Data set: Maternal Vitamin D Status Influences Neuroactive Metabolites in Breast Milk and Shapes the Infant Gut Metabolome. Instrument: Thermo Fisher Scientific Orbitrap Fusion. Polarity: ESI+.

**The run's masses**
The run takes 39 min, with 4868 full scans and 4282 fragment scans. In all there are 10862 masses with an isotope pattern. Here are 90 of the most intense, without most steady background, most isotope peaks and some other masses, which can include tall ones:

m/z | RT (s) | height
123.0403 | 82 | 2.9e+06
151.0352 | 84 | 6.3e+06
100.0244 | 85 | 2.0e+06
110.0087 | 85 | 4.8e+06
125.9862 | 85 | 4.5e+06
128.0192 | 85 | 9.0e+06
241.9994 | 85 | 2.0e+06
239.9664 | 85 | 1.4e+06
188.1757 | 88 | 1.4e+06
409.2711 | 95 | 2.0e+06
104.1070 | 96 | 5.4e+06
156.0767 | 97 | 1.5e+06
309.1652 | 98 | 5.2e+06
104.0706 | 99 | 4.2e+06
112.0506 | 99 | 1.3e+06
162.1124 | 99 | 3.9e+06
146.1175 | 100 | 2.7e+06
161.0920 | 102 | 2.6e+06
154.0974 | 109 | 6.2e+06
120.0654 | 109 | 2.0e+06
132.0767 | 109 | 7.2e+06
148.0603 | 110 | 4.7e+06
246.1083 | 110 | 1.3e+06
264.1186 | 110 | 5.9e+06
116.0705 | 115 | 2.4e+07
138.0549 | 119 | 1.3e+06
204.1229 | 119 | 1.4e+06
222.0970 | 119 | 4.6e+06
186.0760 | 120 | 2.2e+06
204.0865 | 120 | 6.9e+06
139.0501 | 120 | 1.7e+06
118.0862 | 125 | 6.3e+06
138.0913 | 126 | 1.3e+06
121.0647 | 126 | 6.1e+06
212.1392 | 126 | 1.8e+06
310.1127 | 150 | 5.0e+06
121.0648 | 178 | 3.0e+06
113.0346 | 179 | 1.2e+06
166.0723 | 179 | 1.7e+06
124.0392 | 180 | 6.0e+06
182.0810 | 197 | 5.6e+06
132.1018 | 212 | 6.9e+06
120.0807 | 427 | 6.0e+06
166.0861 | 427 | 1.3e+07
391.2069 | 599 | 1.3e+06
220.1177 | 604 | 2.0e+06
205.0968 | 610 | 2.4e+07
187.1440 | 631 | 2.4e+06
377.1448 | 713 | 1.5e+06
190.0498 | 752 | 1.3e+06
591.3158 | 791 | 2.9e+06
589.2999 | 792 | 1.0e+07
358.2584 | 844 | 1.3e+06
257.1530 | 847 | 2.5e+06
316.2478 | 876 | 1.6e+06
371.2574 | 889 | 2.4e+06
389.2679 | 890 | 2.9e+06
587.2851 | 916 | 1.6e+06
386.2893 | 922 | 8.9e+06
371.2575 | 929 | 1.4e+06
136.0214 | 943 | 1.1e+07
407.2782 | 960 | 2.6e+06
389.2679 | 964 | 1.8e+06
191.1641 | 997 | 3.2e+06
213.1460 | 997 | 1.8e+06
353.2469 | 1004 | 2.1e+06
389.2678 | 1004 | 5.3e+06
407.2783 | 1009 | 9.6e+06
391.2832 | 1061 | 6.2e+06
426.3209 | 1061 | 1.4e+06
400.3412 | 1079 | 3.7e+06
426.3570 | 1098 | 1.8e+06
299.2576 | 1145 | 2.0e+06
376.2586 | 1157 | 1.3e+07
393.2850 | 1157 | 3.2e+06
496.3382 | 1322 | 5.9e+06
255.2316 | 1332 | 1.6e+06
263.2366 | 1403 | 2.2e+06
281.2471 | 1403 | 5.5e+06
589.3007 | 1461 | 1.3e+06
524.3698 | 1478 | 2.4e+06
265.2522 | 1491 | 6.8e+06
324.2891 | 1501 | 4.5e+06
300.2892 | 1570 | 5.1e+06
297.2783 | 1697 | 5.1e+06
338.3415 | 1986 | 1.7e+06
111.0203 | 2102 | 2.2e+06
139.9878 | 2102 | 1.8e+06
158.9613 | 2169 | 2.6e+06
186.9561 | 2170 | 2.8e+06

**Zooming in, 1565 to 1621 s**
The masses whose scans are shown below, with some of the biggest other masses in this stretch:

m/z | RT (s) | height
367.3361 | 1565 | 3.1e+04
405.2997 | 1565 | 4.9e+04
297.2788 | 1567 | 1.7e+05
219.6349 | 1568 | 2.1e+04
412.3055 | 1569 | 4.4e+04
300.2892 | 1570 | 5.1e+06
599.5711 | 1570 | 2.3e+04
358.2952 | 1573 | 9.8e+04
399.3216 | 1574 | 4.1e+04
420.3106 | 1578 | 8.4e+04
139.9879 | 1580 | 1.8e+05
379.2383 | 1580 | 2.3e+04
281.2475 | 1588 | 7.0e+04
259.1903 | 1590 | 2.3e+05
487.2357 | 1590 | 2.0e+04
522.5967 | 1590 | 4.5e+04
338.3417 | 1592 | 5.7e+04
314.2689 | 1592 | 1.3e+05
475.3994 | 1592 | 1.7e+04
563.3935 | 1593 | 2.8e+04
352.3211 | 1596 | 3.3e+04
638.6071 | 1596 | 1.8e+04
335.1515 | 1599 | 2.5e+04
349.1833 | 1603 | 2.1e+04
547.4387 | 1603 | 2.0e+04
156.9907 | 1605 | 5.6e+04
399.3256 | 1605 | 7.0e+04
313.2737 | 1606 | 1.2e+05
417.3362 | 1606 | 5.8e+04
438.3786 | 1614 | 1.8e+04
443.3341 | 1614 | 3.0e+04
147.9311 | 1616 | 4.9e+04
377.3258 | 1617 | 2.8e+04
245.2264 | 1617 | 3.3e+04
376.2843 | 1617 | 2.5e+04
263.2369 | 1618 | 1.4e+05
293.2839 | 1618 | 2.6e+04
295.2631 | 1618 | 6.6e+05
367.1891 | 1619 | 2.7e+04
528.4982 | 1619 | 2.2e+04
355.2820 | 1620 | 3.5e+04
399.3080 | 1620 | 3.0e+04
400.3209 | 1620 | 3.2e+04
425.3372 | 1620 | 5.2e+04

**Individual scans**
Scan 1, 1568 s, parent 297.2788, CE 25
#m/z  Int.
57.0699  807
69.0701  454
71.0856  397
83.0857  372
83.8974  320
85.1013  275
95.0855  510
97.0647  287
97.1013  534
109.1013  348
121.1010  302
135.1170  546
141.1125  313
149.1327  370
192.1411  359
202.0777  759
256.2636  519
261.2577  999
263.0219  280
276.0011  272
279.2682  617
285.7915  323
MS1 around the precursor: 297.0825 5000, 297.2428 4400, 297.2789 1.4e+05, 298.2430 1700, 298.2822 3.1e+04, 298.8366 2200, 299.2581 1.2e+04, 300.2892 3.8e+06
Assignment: Composition C19H37O2+; not identified further. (p = 0.99).
Peaks:
- 57.0699 C4H9+
- 69.0701 C5H9+
- 71.0856 C5H11+
- 83.0857 C6H11+
- 85.1013 C6H13+
- 95.0855 C7H11+
- 97.0647 C6H9O+
- 97.1013 C7H13+
- 109.1013 C8H13+ loss of C11H24O2
- 121.1010 C9H13+
- 135.1170 C10H15+
- 149.1327 C11H17+
- 261.2577 C19H33+ loss of 2 H2O
- 279.2682 C19H35O+ loss of H2O
Chance of each structure for C19H38O3 [M+H-H2O]+:
- 19-hydroxynonadecanoic acid, O=C(O)CCCCCCCCCCCCCCCCCCO, p=0.07
- not listed, p=0.93

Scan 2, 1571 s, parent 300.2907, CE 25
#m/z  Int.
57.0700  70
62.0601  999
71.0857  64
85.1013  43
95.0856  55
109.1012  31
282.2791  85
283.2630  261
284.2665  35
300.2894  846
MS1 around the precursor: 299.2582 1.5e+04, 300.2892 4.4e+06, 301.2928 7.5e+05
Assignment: Palmitoylethanolamide, C18H37NO2, [M+H]+, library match (level 2). SMILES CCCCCCCCCCCCCCCC(=O)NCCO Chain isomers are possible.
Peaks:
- 57.0700 C4H9+
- 62.0601 C2H8NO+
- 71.0857 C5H11+
- 85.1013 C6H13+
- 95.0856 C7H11+
- 109.1012 C8H13+
- 282.2791 C18H36NO+ loss of H2O
- 283.2630 C18H35O2+ loss of NH3
- 300.2894 C18H38NO2+ precursor

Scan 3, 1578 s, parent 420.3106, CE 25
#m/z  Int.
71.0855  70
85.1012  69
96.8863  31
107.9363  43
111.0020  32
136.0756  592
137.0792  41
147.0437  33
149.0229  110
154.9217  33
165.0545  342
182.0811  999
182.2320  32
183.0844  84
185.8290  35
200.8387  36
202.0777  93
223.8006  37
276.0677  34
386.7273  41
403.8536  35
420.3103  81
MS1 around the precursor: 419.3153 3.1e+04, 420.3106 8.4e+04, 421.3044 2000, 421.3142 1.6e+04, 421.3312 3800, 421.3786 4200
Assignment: Formula C25H41NO4, ion [M+H]+. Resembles Tyr-C16:0 (CCCCCCCCCCCCCCCC(=O)NC(Cc1ccc(O)cc1)C(=O)O) but not peak for peak; possibly an isomer. The spectrum does not place double bonds or branches.
Peaks:
- 71.0855 C5H11+
- 85.1012 C6H13+
- 136.0756 C8H10NO+
- 147.0437 C9H7O2+
- 165.0545 C9H9O3+
- 182.0811 C9H12NO3+
- 420.3103 C25H42NO4+ precursor

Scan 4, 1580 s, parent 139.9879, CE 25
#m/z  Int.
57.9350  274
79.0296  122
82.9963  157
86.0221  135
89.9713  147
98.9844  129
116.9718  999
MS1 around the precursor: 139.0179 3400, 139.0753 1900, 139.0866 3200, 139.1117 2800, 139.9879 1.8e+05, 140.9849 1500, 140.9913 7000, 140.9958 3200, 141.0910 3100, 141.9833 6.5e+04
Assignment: Likely inorganic or metal-containing ion. (p = 0.80)

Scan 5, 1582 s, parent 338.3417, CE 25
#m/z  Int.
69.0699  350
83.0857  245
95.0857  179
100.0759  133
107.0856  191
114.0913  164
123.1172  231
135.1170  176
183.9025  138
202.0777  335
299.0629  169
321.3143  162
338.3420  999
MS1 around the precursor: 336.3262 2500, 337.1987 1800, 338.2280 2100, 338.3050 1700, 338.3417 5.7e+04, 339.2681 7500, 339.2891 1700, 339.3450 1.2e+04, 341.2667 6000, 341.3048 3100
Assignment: Likely the lipid FA 22:1 amide (C22H43NO, [M+H]+). (p = 0.82).
Peaks:
- 69.0699 C5H9+
- 83.0857 C6H11+
- 95.0857 C7H11+
- 100.0759 C5H10NO+
- 107.0856 C8H11+
- 114.0913 C6H12NO+
- 123.1172 C9H15+
- 135.1170 C10H15+
- 321.3143 C22H41O+ loss of NH3
- 338.3420 C22H44NO+ precursor

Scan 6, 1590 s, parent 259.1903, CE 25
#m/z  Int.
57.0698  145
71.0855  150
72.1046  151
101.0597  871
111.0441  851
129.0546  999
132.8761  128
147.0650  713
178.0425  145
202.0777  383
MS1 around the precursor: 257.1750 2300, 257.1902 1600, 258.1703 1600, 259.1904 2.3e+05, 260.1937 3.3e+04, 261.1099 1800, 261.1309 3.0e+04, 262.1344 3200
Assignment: Likely Mono(2-ethylhexyl) adipate, CCCCC(CC)COC(=O)CCCCC(=O)O or a close isomer (C14H26O4, [M+H]+). (p = 0.81). Likely class: Fatty Acyls.
Peaks:
- 57.0698 C4H9+
- 71.0855 C5H11+ loss of C9H16O4
- 101.0597 C5H9O2+ loss of C9H18O2
- 111.0441 C6H7O2+
- 129.0546 C6H9O3+ loss of C8H18O
- 147.0650 C6H11O4+ loss of C8H16
Chance of each structure for C14H26O4 [M+H]+:
- Mono(2-ethylhexyl) adipate, CCCCC(CC)COC(=O)CCCCC(=O)O, p=0.20
- Diisobutyl adipate, CC(C)COC(=O)CCCCC(=O)OCC(C)C, p=0.04
- not listed, p=0.76

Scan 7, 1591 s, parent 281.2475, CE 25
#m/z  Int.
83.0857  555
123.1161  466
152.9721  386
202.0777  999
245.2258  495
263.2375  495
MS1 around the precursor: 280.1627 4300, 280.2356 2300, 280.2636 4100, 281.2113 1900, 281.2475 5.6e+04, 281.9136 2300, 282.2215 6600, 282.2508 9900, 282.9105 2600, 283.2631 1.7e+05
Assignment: Ion formula probably C18H33O2+. (p = 0.88).
Peaks:
- 83.0857 C6H11+ loss of C12H22O2
- 123.1161 C9H15+ loss of C9H18O2
- 245.2258 C18H29+ loss of 2 H2O
- 263.2375 C18H31O+ loss of H2O

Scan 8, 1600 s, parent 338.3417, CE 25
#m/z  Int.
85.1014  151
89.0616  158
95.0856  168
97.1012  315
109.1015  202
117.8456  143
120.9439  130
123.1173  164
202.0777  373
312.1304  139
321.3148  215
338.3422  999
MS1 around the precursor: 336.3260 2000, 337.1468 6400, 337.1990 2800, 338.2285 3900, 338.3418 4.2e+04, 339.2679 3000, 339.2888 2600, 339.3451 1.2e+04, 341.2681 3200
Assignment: Ion formula probably C22H44NO+. (p = 0.72).
Peaks:
- 85.1014 C6H13+
- 95.0856 C7H11+
- 97.1012 C7H13+
- 109.1015 C8H13+
- 123.1173 C9H15+
- 321.3148 C22H41O+ loss of NH3
- 338.3422 C22H44NO+ precursor

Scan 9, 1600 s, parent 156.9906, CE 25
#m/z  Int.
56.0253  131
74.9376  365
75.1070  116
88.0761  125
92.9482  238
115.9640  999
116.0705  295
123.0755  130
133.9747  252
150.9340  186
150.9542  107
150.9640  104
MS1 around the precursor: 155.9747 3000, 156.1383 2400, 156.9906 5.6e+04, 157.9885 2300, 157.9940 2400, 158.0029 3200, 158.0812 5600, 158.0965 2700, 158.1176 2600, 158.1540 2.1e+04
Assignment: Likely inorganic or metal-containing ion. (p = 0.80)

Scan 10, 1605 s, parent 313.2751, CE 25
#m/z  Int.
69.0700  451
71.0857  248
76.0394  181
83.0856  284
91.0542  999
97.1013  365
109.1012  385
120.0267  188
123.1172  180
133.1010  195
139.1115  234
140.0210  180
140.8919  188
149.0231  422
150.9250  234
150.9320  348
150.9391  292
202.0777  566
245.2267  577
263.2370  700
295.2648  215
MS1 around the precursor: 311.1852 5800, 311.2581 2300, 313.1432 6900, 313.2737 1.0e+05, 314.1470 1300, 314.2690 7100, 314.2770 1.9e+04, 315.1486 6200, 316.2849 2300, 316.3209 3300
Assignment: Precursor loses H2O to 295.2648. Small ions: 139.1115 C9H15O+, 123.1172 C9H15+, 109.1012 C8H13+, 97.1013 C7H13+, 91.0542 C7H7+, 83.0856 C6H11+, 76.0394 C2H6NO2+, 71.0857 C5H11+, 69.0700 C5H9+.

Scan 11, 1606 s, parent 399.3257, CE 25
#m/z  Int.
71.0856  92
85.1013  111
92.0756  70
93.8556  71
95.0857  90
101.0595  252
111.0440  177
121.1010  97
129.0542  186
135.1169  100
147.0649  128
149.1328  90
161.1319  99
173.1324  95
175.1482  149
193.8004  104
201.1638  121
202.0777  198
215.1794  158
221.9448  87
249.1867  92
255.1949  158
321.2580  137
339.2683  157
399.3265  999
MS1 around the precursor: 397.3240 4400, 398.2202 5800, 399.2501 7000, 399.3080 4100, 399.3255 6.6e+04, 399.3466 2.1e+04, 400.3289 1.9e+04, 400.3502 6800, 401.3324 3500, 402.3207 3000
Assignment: Ion formula probably C27H43O2+. (p = 0.56).
Peaks:
- 71.0856 C5H11+
- 85.1013 C6H13+
- 95.0857 C7H11+
- 101.0595 C5H9O2+
- 111.0440 C6H7O2+
- 121.1010 C9H13+
- 135.1169 C10H15+
- 149.1328 C11H17+
- 161.1319 C12H17+
- 173.1324 C13H17+
- 175.1482 C13H19+
- 201.1638 C15H21+ loss of C12H22O2
- 215.1794 C16H23+ loss of C11H20O2
- 321.2580 C24H33+
- 339.2683 C24H35O+ loss of C3H8O
- 399.3265 C27H43O2+ precursor

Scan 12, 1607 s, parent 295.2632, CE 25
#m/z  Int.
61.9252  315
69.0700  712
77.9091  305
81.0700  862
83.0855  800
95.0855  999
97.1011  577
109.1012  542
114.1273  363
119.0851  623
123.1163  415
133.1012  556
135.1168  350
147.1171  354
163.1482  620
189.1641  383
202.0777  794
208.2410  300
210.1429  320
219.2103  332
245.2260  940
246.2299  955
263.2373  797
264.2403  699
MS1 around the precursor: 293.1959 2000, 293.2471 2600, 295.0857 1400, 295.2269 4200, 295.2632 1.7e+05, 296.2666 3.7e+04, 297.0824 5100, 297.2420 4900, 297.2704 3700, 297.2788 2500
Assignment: A weak lead: FA 18:2 methyl ester, C19H34O2, [M+H]+. (p = 0.50).
Peaks:
- 69.0700 C5H9+
- 81.0700 C6H9+
- 83.0855 C6H11+
- 95.0855 C7H11+
- 97.1011 C7H13+ loss of C12H22O2
- 109.1012 C8H13+ loss of C11H22O2
- 119.0851 C9H11+
- 123.1163 C9H15+ loss of C10H20O2
- 133.1012 C10H13+
- 135.1168 C10H15+ loss of C9H20O2
- 147.1171 C11H15+
- 163.1482 C12H19+ loss of C7H16O2
- 219.2103 C16H27+ loss of C3H8O2
- 245.2260 C18H29+
- 263.2373 C18H31O+ loss of CH4O

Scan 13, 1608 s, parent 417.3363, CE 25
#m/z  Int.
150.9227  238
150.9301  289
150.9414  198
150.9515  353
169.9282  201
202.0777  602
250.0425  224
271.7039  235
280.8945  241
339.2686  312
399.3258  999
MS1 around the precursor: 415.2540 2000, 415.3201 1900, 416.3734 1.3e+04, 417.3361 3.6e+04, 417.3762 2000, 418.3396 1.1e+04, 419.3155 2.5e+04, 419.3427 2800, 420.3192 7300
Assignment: Ion formula probably C27H45O3+. Some main peaks are unassigned, so the spectrum may be mixed.

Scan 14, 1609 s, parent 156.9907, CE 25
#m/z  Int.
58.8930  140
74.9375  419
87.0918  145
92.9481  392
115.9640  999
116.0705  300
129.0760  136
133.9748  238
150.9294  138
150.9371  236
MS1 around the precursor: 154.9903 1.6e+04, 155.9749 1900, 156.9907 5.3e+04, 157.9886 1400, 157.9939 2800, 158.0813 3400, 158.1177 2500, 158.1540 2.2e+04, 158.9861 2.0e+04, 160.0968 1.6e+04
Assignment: Likely inorganic or metal-containing ion. (p = 0.80)

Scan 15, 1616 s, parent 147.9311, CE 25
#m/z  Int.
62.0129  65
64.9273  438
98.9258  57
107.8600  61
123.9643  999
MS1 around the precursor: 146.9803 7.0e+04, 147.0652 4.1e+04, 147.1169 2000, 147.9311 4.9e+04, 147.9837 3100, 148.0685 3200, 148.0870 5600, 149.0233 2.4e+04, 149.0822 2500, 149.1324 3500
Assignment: Likely inorganic or metal-containing ion. (p = 0.65)

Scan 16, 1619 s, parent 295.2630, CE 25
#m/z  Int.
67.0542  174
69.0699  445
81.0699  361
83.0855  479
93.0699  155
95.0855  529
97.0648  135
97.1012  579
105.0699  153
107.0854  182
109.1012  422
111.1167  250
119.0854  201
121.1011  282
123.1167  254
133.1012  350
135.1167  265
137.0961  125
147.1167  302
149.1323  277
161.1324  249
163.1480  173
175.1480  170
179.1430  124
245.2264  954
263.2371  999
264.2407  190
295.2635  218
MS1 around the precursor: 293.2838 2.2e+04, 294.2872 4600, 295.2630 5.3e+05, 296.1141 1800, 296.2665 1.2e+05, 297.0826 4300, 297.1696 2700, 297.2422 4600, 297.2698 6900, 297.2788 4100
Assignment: A weak lead: FA 18:1;O methyl ester, C19H36O3, [M+H-H2O]+. (p = 0.65).
Peaks:
- 67.0542 C5H7+
- 69.0699 C5H9+
- 81.0699 C6H9+
- 83.0855 C6H11+
- 93.0699 C7H9+
- 95.0855 C7H11+
- 97.0648 C6H9O+ loss of C13H26O
- 97.1012 C7H13+ loss of C12H22O2
- 105.0699 C8H9+
- 107.0854 C8H11+ loss of C11H24O2
- 109.1012 C8H13+ loss of C11H22O2
- 111.1167 C8H15+ loss of C11H20O2
- 119.0854 C9H11+
- 121.1011 C9H13+ loss of C10H22O2
- 123.1167 C9H15+ loss of C10H20O2
- 133.1012 C10H13+
- 135.1167 C10H15+ loss of C9H20O2
- 137.0961 C9H13O+ loss of C10H22O
- 147.1167 C11H15+
- 149.1323 C11H17+ loss of C8H18O2
- 161.1324 C12H17+
- 163.1480 C12H19+ loss of C7H16O2
- 179.1430 C12H19O+ loss of C7H16O
- 245.2264 C18H29+
- 263.2371 C18H31O+ loss of CH4O
- 295.2635 C19H35O2+ precursor

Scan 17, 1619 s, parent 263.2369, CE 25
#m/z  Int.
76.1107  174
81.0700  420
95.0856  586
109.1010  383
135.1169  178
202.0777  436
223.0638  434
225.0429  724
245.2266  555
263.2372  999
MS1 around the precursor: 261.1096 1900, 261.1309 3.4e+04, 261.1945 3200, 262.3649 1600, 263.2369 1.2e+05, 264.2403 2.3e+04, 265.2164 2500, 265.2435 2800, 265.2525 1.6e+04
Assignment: Appears at about the same time as scan 12, which has this ion among its fragments, so it may be a piece formed before the scan. Without that clue: Composition C18H31O+; not identified further. (p = 1.00).
Peaks:
- 81.0700 C6H9+ loss of C12H22O
- 95.0856 C7H11+ loss of C11H20O
- 109.1010 C8H13+ loss of C10H18O
- 135.1169 C10H15+ loss of C8H16O
- 245.2266 C18H29+ loss of H2O
- 263.2372 C18H31O+ precursor

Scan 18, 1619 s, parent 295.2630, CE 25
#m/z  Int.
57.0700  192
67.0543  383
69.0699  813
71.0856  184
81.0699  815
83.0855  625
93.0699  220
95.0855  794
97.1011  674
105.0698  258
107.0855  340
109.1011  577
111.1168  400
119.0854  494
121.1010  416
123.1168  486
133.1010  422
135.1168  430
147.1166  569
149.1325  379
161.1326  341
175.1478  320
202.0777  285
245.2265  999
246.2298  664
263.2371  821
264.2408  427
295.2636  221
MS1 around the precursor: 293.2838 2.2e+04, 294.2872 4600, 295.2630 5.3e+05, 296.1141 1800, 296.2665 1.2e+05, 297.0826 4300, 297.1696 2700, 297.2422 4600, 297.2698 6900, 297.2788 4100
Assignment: A weak lead: FA 18:1;O methyl ester, C19H36O3, [M+H-H2O]+. (p = 0.63).
Peaks:
- 57.0700 C4H9+
- 67.0543 C5H7+
- 69.0699 C5H9+
- 71.0856 C5H11+
- 81.0699 C6H9+
- 83.0855 C6H11+
- 93.0699 C7H9+
- 95.0855 C7H11+
- 97.1011 C7H13+ loss of C12H22O2
- 105.0698 C8H9+
- 107.0855 C8H11+ loss of C11H24O2
- 109.1011 C8H13+ loss of C11H22O2
- 111.1168 C8H15+ loss of C11H20O2
- 119.0854 C9H11+
- 121.1010 C9H13+ loss of C10H22O2
- 123.1168 C9H15+ loss of C10H20O2
- 133.1010 C10H13+
- 135.1168 C10H15+ loss of C9H20O2
- 147.1166 C11H15+
- 149.1325 C11H17+ loss of C8H18O2
- 161.1326 C12H17+
- 245.2265 C18H29+
- 263.2371 C18H31O+ loss of CH4O
- 295.2636 C19H35O2+ precursor

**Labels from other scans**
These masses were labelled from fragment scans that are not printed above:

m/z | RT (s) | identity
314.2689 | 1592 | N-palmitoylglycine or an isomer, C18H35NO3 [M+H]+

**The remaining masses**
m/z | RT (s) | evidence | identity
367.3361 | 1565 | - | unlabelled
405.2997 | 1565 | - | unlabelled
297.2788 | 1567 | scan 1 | C19H37O2+
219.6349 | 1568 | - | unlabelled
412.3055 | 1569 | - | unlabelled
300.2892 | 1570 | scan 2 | putatively Palmitoylethanolamide or an isomer, C18H37NO2 [M+H]+
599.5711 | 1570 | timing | probably [2M+H]+ of the molecule that gives 300.2892 (putatively Palmitoylethanolamide or an isomer)
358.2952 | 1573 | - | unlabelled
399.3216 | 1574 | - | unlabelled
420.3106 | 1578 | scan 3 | tentatively Tyr-C16:0 or an isomer, C25H41NO4 [M+H]+
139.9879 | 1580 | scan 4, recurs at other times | probably an inorganic or metal-containing ion (perhaps background, or a peak's tail)
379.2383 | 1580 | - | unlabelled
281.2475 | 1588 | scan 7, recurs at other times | tentatively C18H33O2+ (perhaps background, or a peak's tail)
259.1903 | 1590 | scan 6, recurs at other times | likely Mono(2-ethylhexyl) adipate or an isomer, C14H26O4 [M+H]+, usually a lab contaminant (perhaps background, or a peak's tail)
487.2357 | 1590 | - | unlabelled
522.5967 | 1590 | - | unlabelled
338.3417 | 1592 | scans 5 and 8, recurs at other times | likely FA 22:1 amide, C22H43NO [M+H]+, usually a lab contaminant (perhaps background, or a peak's tail)
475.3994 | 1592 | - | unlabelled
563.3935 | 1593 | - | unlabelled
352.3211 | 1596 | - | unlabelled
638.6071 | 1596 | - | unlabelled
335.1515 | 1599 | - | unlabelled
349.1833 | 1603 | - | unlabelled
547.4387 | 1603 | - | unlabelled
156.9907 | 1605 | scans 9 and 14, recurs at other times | probably an inorganic or metal-containing ion (perhaps background, or a peak's tail)
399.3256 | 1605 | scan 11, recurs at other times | tentatively C27H43O2+ (perhaps background, or a peak's tail)
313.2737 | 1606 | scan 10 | unlabelled
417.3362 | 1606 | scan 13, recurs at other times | tentatively C27H45O3+ (the spectrum may be mixed) (perhaps background, or a peak's tail)
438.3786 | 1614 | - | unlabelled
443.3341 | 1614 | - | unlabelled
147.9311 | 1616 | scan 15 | probably an inorganic or metal-containing ion
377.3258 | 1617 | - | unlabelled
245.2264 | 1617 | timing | probably an in-source fragment of the molecule that gives 295.2631 (tentatively FA 18:2 methyl ester)
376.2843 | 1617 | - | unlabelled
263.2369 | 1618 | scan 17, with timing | C18H31O+, probably an in-source fragment of the molecule that gives 295.2631 (tentatively FA 18:2 methyl ester)
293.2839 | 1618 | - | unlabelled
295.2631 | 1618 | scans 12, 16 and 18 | tentatively FA 18:2 methyl ester, C19H34O2 [M+H]+
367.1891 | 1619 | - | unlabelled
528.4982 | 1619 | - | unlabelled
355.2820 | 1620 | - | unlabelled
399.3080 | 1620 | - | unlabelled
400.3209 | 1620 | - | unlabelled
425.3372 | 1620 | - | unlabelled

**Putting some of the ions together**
- At 1570 s, 2 masses probably come from one molecule, putatively Palmitoylethanolamide or an isomer (C18H37NO2): 300.2892 [M+H]+ and 599.5711 [2M+H]+.
- At 1618 s, 3 masses probably come from one molecule, tentatively FA 18:2 methyl ester (C19H34O2): 295.2631 [M+H]+, 245.2264 fragment and 263.2369 fragment.